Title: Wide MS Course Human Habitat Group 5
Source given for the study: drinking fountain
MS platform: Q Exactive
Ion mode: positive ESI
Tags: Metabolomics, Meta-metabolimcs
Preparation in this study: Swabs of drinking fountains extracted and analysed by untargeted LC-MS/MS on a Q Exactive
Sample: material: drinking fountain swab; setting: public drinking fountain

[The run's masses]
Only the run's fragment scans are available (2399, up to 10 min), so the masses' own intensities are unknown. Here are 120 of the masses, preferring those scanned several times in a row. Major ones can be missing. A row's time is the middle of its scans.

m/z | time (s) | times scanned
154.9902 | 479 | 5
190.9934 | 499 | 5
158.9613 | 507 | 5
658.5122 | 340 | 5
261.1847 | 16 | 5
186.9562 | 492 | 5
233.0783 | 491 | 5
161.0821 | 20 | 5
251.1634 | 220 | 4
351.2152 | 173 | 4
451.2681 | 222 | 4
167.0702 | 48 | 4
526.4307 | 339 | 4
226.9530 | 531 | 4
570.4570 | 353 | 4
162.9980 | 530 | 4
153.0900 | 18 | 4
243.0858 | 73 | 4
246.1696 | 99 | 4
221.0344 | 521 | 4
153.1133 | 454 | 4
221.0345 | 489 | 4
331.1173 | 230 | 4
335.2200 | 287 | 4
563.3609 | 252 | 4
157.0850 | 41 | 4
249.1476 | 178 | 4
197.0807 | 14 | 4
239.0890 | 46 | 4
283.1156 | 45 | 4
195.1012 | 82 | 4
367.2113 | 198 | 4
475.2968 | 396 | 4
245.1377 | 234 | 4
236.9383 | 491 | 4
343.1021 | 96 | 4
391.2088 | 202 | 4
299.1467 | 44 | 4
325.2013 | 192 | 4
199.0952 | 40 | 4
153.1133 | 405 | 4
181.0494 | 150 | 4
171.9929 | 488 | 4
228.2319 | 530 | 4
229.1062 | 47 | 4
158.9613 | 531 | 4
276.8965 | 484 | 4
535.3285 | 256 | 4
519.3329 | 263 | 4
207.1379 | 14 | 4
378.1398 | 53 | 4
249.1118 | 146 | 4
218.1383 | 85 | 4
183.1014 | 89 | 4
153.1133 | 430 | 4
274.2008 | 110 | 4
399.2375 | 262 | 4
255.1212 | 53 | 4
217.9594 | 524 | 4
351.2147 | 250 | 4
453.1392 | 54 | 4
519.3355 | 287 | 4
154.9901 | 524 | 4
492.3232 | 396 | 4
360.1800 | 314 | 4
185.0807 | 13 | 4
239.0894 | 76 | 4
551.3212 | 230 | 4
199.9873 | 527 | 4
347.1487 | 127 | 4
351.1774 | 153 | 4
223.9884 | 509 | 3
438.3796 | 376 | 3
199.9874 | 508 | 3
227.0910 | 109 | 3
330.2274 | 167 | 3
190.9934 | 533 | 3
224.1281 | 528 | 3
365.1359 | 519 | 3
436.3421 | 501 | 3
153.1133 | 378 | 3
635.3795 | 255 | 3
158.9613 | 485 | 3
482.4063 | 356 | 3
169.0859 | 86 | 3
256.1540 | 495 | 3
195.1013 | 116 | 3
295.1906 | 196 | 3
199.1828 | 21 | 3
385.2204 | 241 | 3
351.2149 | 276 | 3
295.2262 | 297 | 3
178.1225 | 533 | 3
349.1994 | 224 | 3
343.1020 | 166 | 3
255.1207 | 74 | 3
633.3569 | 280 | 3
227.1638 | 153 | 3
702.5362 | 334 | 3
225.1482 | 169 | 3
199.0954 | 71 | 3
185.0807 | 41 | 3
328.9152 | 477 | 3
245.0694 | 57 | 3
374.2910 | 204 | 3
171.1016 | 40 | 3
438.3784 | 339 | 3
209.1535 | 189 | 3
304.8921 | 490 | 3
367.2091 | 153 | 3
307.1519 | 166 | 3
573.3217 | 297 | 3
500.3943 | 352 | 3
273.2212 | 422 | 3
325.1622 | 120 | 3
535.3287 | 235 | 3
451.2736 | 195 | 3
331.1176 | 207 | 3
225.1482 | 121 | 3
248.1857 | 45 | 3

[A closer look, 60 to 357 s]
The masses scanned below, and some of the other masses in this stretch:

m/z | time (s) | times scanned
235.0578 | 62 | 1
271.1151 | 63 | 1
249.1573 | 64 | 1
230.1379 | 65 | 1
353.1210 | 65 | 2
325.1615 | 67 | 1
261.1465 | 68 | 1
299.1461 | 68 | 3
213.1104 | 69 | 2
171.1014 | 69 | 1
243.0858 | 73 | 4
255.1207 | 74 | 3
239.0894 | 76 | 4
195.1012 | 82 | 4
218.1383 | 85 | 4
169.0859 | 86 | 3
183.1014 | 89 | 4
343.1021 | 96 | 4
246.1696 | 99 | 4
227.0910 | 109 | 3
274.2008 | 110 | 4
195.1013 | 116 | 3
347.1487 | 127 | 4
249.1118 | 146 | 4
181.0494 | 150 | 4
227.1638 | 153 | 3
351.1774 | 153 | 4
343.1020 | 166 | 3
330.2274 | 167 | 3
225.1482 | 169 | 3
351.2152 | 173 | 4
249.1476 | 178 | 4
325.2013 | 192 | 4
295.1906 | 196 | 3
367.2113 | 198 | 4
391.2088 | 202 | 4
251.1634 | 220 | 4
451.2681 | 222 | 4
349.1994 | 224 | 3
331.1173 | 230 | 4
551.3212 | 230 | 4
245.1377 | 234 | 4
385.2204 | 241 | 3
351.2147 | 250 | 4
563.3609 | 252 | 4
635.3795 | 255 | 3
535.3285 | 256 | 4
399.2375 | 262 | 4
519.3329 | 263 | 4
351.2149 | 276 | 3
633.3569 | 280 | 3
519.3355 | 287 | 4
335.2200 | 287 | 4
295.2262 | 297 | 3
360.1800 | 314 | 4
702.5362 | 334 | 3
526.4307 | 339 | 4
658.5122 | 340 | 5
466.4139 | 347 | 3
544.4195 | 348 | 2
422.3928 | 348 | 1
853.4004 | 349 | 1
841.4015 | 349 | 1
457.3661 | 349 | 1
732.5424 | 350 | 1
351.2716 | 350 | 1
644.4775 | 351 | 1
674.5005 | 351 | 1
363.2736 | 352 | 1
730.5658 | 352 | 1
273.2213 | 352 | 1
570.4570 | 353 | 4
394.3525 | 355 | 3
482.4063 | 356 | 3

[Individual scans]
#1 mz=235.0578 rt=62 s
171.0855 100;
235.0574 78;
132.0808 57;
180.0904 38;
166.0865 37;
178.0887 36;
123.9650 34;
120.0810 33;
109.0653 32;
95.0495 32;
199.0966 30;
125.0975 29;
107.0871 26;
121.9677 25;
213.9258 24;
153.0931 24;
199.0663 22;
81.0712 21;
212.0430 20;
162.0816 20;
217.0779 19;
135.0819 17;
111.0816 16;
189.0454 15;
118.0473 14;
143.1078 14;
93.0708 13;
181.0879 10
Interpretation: Fragments with one fitting formula: 109.0653 C7H9O+, 95.0495 C6H7O+.

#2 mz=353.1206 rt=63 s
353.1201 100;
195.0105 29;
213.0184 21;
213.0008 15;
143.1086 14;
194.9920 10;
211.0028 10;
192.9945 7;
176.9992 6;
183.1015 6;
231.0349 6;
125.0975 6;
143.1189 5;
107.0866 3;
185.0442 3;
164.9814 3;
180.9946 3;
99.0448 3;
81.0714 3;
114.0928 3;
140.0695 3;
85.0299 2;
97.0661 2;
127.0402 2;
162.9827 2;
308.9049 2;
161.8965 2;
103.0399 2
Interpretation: Tentative composition C15H22NaO8+. This scan alone may not settle the call.

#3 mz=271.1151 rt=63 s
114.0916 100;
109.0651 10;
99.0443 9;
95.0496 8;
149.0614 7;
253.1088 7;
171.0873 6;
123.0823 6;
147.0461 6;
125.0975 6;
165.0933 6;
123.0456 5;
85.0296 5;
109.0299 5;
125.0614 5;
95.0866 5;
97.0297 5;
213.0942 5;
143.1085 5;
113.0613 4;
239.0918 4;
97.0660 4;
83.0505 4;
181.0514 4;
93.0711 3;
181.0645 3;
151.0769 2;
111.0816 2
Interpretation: Fragments with one fitting formula: 171.0873 C6H11N4O2+, 114.0916 C6H12NO+, 109.0651 C7H9O+, 99.0443 C5H7O2+, 95.0496 C6H7O+.

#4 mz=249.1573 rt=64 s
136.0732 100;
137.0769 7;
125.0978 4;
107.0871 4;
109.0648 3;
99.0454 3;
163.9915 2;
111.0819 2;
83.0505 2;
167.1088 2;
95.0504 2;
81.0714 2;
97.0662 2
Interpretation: Composition C12H22N2NaO2+; not identified further. This scan alone may not settle the call.
Peaks:
136.0732 C6H11NNaO+

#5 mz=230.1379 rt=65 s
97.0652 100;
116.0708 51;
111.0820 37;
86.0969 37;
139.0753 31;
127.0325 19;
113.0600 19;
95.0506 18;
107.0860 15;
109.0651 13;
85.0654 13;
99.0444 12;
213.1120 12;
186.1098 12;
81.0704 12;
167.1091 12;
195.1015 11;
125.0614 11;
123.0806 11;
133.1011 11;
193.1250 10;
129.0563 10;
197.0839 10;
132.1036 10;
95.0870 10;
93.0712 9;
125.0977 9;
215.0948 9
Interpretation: Tentative composition C11H20NO4+.
Peaks:
213.1120 C11H17O4+
195.1015 C11H15O3+
139.0753 C8H11O2+
113.0600 C6H9O2+
109.0651 C7H9O+
107.0860 C8H11+
99.0444 C5H7O2+
97.0652 C6H9O+
85.0654 C5H9O+
81.0704 C6H9+

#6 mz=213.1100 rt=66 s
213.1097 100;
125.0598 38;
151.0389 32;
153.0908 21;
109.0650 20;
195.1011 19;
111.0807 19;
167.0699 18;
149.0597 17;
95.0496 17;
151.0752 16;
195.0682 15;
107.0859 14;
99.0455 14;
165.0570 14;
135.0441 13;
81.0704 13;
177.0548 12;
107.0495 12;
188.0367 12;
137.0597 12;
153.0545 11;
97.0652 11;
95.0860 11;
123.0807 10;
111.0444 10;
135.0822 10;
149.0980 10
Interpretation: Tentative composition C9H18NaO4+. The call may need more than this one scan.

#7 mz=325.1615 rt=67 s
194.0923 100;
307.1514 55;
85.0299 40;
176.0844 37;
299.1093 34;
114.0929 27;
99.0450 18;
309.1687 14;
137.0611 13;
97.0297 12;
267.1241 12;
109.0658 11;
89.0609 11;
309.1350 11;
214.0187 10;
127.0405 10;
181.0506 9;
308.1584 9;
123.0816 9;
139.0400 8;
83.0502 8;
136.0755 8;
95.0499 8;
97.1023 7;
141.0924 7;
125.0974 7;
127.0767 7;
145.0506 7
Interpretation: Mass differences fit H2O to 307.1514. Fragments with one fitting formula: 95.0499 C6H7O+.

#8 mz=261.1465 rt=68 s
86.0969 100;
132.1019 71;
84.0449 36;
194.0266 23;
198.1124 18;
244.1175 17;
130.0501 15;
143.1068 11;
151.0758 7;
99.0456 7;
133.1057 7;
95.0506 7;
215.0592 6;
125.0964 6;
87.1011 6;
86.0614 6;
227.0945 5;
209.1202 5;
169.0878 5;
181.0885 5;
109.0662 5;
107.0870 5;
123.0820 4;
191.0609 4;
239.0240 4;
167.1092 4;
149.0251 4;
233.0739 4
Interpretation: Fragments with one fitting formula: 143.1068 C8H15O2+, 130.0501 C5H8NO3+, 86.0969 C5H12N+, 84.0449 C4H6NO+. Possible markers: 86.0969 (leucine or isoleucine immonium), 84.0449 (glutamate or glutamine fragment).

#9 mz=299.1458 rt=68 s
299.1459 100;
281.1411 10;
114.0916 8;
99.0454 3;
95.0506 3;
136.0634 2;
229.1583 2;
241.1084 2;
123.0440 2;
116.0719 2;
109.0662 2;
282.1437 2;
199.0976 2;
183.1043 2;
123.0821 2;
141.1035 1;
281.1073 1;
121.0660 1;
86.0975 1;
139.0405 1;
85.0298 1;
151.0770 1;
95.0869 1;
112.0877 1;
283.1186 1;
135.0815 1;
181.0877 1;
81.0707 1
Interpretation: Tentative composition C13H24NaO6+. This scan alone may not settle the call.

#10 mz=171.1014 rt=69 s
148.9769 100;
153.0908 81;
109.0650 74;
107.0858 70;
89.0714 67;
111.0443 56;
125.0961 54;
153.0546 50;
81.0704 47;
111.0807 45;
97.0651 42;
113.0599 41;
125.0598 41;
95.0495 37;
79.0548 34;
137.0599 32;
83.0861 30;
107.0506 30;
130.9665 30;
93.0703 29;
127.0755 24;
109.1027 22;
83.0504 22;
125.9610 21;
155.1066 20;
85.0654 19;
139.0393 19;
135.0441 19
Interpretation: C9H15O3+; most likely C9H14O3 as [M+H]+. No structure assigned.
Peaks:
137.0599 C8H9O2+
127.0755 C7H11O2+
125.0598 C7H9O2+
113.0599 C6H9O2+
111.0807 C7H11O+
111.0443 C6H7O2+
109.0650 C7H9O+
107.0858 C8H11+
97.0651 C6H9O+
95.0495 C6H7O+
93.0703 C7H9+
85.0654 C5H9O+
83.0861 C6H11+
81.0704 C6H9+
79.0548 C6H7+

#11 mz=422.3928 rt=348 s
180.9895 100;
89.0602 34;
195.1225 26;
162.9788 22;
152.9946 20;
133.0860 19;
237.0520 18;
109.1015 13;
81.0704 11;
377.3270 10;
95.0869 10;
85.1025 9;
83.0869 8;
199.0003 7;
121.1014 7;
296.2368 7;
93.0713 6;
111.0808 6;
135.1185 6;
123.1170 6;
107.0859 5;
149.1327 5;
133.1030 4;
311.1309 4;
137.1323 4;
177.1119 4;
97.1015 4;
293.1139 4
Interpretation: Fragments with one fitting formula: 149.1327 C11H17+, 123.1170 C9H15+, 111.0808 C7H11O+, 109.1015 C8H13+, 107.0859 C8H11+, 89.0602 C4H9O2+, 81.0704 C6H9+. Possible markers: 89.0602 (polyethylene glycol unit).

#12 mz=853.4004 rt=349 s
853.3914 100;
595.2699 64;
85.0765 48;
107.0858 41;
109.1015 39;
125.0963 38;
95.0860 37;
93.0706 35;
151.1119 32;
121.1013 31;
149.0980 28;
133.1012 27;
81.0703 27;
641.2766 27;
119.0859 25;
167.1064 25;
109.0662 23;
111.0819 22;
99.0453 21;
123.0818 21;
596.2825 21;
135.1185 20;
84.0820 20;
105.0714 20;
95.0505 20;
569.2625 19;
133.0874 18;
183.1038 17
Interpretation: Fragments with one fitting formula: 151.1119 C10H15O+, 119.0859 C9H11+, 109.1015 C8H13+, 107.0858 C8H11+, 95.0860 C7H11+, 93.0706 C7H9+, 85.0765 C4H9N2+, 81.0703 C6H9+.

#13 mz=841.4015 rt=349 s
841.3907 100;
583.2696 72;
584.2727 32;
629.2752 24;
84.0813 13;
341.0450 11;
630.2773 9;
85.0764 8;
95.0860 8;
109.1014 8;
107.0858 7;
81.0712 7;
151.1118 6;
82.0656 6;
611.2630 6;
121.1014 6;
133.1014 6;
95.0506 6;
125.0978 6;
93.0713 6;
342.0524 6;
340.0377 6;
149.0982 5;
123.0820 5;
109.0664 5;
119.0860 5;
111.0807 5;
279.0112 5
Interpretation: Fragments with one fitting formula: 119.0860 C9H11+, 111.0807 C7H11O+, 109.1014 C8H13+, 107.0858 C8H11+, 95.0860 C7H11+, 85.0764 C4H9N2+, 84.0813 C5H10N+, 82.0656 C5H8N+. Possible markers: 84.0813 (lysine or pipecolate immonium).

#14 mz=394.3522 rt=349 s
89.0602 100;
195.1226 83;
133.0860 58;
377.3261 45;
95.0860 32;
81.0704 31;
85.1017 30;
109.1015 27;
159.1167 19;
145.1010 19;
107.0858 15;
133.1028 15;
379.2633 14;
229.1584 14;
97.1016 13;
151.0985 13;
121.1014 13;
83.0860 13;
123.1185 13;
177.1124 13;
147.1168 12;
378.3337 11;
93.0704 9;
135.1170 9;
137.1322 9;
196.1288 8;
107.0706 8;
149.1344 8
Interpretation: Tentative composition C21H48NO5+.
Peaks:
377.3261 C21H45O5+
195.1226 C8H19O5+
159.1167 C12H15+
147.1168 C11H15+
145.1010 C11H13+
137.1322 C10H17+
135.1170 C10H15+
109.1015 C8H13+
107.0858 C8H11+
107.0706 C4H11O3+
97.1016 C7H13+
95.0860 C7H11+
93.0704 C7H9+
85.1017 C6H13+
83.0860 C6H11+
81.0704 C6H9+
Chance of each structure for C21H44O5 [M+NH4]+:
2-[2-[2-(2-tridecoxyethoxy)ethoxy]ethoxy]ethanol, CCCCCCCCCCCCCOCCOCCOCCOCCO, p=29%
none of these, p=71%

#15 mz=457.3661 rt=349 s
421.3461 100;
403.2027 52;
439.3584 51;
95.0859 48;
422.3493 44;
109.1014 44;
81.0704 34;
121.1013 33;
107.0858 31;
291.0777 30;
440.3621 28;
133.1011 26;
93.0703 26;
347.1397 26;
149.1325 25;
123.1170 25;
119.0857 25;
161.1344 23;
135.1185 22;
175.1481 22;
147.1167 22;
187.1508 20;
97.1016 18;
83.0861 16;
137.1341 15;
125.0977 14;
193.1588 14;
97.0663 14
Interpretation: Mass differences fit 2 H2O to 421.3461. Fragments with one fitting formula: 149.1325 C11H17+, 147.1167 C11H15+, 123.1170 C9H15+, 119.0857 C9H11+, 109.1014 C8H13+, 107.0858 C8H11+, 97.1016 C7H13+, 95.0859 C7H11+, 93.0703 C7H9+, 83.0861 C6H11+, 81.0704 C6H9+.

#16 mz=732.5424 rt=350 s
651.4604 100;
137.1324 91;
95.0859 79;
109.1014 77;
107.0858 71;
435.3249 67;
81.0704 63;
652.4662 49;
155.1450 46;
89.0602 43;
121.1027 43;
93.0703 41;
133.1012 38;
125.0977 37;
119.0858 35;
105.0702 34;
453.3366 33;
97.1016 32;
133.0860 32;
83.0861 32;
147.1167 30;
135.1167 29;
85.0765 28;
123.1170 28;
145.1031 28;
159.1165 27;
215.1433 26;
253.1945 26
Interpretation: Fragments with one fitting formula: 159.1165 C12H15+, 147.1167 C11H15+, 137.1324 C10H17+, 135.1167 C10H15+, 123.1170 C9H15+, 119.0858 C9H11+, 109.1014 C8H13+, 107.0858 C8H11+, 105.0702 C8H9+, 97.1016 C7H13+, 95.0859 C7H11+, 93.0703 C7H9+, 89.0602 C4H9O2+, 85.0765 C4H9N2+, 83.0861 C6H11+, 81.0704 C6H9+. Possible markers: 89.0602 (polyethylene glycol unit).

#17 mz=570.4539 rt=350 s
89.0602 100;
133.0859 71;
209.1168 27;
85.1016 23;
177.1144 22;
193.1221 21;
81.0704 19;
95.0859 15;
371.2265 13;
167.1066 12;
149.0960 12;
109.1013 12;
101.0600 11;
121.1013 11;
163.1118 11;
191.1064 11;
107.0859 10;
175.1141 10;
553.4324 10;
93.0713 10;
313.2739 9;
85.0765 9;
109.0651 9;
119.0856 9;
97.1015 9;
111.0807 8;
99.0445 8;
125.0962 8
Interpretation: Tentative composition C29H64NO9+. This scan alone may not settle the call.
Peaks:
553.4324 C29H61O9+
371.2265 C16H35O9+
313.2739 C19H37O3+
209.1168 C12H17O3+
193.1221 C12H17O2+
191.1064 C12H15O2+
177.1144 C11H15NO+•
167.1066 C10H15O2+
163.1118 C11H15O+
119.0856 C9H11+
111.0807 C7H11O+
109.1013 C8H13+
109.0651 C7H9O+
107.0859 C8H11+
101.0600 C5H9O2+
99.0445 C5H7O2+
97.1015 C7H13+
95.0859 C7H11+
89.0602 C4H9O2+
85.1016 C6H13+
81.0704 C6H9+

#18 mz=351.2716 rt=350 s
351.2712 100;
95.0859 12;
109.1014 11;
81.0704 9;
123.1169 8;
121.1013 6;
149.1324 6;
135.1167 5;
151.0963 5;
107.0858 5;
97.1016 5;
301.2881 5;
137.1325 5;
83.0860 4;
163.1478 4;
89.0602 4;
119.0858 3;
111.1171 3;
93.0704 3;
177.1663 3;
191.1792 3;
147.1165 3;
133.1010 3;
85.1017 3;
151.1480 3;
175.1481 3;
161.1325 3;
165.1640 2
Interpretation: Fragments with one fitting formula: 165.1640 C12H21+, 163.1478 C12H19+, 161.1325 C12H17+, 151.1480 C11H19+, 149.1324 C11H17+, 147.1165 C11H15+, 137.1325 C10H17+, 135.1167 C10H15+, 123.1169 C9H15+, 119.0858 C9H11+, 111.1171 C8H15+, 109.1014 C8H13+, 107.0858 C8H11+, 97.1016 C7H13+, 95.0859 C7H11+, 93.0704 C7H9+, 89.0602 C4H9O2+, 85.1017 C6H13+, 83.0860 C6H11+, 81.0704 C6H9+. Possible markers: 89.0602 (polyethylene glycol unit).

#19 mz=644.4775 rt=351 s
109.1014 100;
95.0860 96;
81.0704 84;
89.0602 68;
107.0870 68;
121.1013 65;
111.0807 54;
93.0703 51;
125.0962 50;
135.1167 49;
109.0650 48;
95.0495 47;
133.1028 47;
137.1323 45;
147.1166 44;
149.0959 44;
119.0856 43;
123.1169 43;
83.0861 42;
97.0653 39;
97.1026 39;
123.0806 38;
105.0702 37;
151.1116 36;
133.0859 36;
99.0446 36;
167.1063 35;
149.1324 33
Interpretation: Fragments with one fitting formula: 149.1324 C11H17+, 147.1166 C11H15+, 137.1323 C10H17+, 135.1167 C10H15+, 123.1169 C9H15+, 119.0856 C9H11+, 111.0807 C7H11O+, 109.1014 C8H13+, 109.0650 C7H9O+, 105.0702 C8H9+, 99.0446 C5H7O2+, 97.0653 C6H9O+, 95.0860 C7H11+, 95.0495 C6H7O+, 93.0703 C7H9+, 89.0602 C4H9O2+, 83.0861 C6H11+, 81.0704 C6H9+. Possible markers: 89.0602 (polyethylene glycol unit).

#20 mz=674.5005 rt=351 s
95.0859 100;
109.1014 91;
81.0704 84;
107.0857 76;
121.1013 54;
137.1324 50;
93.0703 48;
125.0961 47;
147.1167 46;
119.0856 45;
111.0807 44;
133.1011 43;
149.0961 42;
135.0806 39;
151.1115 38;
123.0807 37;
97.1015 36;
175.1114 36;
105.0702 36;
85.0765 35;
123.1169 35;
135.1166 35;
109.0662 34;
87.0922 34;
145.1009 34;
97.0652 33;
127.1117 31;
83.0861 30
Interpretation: Ranked ion formulas (unconfirmed): C40H68NO7+ 0.55. If C40H68NO7+: peaks explained: 175.1114 C12H15O+, 151.1115 C10H15O+, 147.1167 C11H15+, 145.1009 C11H13+, 137.1324 C10H17+, 135.1166 C10H15+, 127.1117 C8H15O+, 123.1169 C9H15+, 119.0856 C9H11+, 111.0807 C7H11O+, 109.1014 C8H13+, 107.0857 C8H11+, 105.0702 C8H9+, 97.1015 C7H13+, 97.0652 C6H9O+, 95.0859 C7H11+, 93.0703 C7H9+, 83.0861 C6H11+, 81.0704 C6H9+.

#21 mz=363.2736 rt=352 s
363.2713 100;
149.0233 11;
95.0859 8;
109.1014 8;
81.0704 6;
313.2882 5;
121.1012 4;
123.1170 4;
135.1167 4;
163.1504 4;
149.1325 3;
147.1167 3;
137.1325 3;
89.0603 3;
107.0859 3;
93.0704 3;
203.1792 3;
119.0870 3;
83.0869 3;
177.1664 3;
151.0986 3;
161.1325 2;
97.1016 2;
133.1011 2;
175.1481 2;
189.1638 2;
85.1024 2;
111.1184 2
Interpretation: Fragments with one fitting formula: 161.1325 C12H17+, 149.1325 C11H17+, 147.1167 C11H15+, 137.1325 C10H17+, 135.1167 C10H15+, 123.1170 C9H15+, 109.1014 C8H13+, 107.0859 C8H11+, 97.1016 C7H13+, 95.0859 C7H11+, 93.0704 C7H9+, 89.0603 C4H9O2+, 81.0704 C6H9+. Possible markers: 89.0603 (polyethylene glycol unit).

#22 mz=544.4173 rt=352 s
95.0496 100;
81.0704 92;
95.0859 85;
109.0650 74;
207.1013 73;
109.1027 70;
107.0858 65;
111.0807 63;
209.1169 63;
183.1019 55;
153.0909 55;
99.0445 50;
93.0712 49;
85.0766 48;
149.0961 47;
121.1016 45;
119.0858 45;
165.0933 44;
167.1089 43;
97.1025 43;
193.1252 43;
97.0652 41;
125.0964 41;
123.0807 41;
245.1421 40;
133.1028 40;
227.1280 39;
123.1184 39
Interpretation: Tentative composition C30H58NO7+. This scan alone may not settle the call.
Peaks:
245.1421 C15H19NO2+•
227.1280 C12H19O4+
209.1169 C12H17O3+
207.1013 C12H15O3+
183.1019 C10H15O3+
119.0858 C9H11+
111.0807 C7H11O+
109.0650 C7H9O+
107.0858 C8H11+
99.0445 C5H7O2+
97.0652 C6H9O+
95.0859 C7H11+
95.0496 C6H7O+
81.0704 C6H9+

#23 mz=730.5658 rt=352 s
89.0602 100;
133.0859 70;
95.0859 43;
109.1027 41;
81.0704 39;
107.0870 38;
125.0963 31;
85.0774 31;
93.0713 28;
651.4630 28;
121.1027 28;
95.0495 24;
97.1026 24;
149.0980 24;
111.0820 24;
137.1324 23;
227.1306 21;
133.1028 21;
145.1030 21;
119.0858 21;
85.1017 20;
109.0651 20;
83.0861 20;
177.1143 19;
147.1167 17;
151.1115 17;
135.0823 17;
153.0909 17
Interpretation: Tentative composition C37H80NO12+. Likely class: Organooxygen compounds. This scan alone may not settle the call.
Peaks:
227.1306 C15H17NO+•
177.1143 C11H15NO+•
151.1115 C10H15O+
147.1167 C11H15+
137.1324 C10H17+
119.0858 C9H11+
109.0651 C7H9O+
95.0859 C7H11+
95.0495 C6H7O+
89.0602 C4H9O2+
85.1017 C6H13+
83.0861 C6H11+
81.0704 C6H9+

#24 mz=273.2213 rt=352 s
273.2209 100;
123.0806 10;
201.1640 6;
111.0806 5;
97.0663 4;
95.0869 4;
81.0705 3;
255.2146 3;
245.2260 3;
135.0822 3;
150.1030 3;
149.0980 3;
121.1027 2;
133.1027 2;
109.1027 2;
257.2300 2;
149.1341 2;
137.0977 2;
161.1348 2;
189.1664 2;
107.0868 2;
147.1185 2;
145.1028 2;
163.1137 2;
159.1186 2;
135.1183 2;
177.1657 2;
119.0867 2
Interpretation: Composition C19H29O+; not identified further. This scan alone may not settle the call.

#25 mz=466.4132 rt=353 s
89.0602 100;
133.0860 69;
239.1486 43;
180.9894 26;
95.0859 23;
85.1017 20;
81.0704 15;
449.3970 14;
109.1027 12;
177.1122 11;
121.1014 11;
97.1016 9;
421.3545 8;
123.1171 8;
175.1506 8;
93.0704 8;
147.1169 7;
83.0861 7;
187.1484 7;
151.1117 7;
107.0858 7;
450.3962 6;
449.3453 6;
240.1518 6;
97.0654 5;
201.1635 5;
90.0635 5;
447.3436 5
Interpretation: Fragments with one fitting formula: 147.1169 C11H15+, 123.1171 C9H15+, 107.0858 C8H11+, 97.1016 C7H13+, 97.0654 C6H9O+, 95.0859 C7H11+, 93.0704 C7H9+, 89.0602 C4H9O2+, 85.1017 C6H13+, 83.0861 C6H11+, 81.0704 C6H9+. Possible markers: 89.0602 (polyethylene glycol unit).

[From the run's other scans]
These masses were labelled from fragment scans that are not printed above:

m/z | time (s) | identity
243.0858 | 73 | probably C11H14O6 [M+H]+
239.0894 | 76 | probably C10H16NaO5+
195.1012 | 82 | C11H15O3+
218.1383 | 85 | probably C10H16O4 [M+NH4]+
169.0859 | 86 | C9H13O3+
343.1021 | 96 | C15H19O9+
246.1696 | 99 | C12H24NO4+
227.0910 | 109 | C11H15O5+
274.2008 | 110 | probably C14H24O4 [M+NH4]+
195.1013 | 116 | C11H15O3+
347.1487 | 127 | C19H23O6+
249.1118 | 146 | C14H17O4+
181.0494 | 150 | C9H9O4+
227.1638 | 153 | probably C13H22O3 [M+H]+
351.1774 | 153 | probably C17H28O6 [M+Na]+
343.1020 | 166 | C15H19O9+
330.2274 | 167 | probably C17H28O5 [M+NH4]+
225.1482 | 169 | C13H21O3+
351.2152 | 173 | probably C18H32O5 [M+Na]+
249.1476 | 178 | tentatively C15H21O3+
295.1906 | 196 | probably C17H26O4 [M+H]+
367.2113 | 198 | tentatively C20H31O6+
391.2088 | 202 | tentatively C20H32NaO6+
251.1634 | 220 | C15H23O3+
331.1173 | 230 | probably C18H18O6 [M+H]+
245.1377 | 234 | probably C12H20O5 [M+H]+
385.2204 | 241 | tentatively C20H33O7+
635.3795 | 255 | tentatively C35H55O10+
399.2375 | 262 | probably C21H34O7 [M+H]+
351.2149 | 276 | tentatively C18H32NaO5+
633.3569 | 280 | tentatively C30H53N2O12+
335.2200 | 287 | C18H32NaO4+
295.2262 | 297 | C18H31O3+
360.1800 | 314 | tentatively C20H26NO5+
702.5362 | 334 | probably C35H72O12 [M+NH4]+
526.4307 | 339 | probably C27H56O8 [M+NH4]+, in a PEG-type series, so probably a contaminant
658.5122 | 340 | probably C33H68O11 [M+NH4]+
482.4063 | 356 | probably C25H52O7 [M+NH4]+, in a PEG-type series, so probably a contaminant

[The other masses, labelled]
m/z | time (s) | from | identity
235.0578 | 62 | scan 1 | unknown
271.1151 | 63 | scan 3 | unknown
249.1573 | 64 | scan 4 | probably C12H22N2NaO2+
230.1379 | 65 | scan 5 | tentatively C11H20NO4+
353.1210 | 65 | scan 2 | tentatively C15H22NaO8+
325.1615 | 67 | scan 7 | unknown
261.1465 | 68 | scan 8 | unknown
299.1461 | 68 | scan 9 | tentatively C13H24NaO6+
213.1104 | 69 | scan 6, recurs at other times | tentatively C9H18NaO4+ (perhaps background, or a peak's tail)
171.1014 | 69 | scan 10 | probably C9H14O3 [M+H]+
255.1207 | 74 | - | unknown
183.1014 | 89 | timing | probably [M+H-H2O]+ of the molecule that gives 218.1383 (C10H16O4)
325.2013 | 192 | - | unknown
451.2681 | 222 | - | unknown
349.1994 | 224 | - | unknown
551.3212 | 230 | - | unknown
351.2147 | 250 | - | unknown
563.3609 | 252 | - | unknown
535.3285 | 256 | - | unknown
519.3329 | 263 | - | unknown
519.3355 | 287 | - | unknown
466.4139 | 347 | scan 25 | unknown
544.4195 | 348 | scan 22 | tentatively C30H58NO7+
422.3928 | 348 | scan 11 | unknown
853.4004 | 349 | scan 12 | unknown
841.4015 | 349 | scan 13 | unknown
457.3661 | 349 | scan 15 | unknown
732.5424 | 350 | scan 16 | unknown
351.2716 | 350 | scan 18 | unknown
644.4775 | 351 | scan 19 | unknown
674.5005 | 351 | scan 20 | unknown
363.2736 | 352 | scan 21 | unknown
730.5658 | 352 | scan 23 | tentatively C37H80NO12+
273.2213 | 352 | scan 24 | probably C19H29O+
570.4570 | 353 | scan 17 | tentatively C29H64NO9+, in a PEG-type series, so probably a contaminant
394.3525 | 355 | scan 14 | tentatively C21H48NO5+, in a PEG-type series, so probably a contaminant

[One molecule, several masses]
- At 85 s, 2 masses probably come from one molecule, C10H16O4: 218.1383 [M+NH4]+ and 183.1014 [M+H-H2O]+.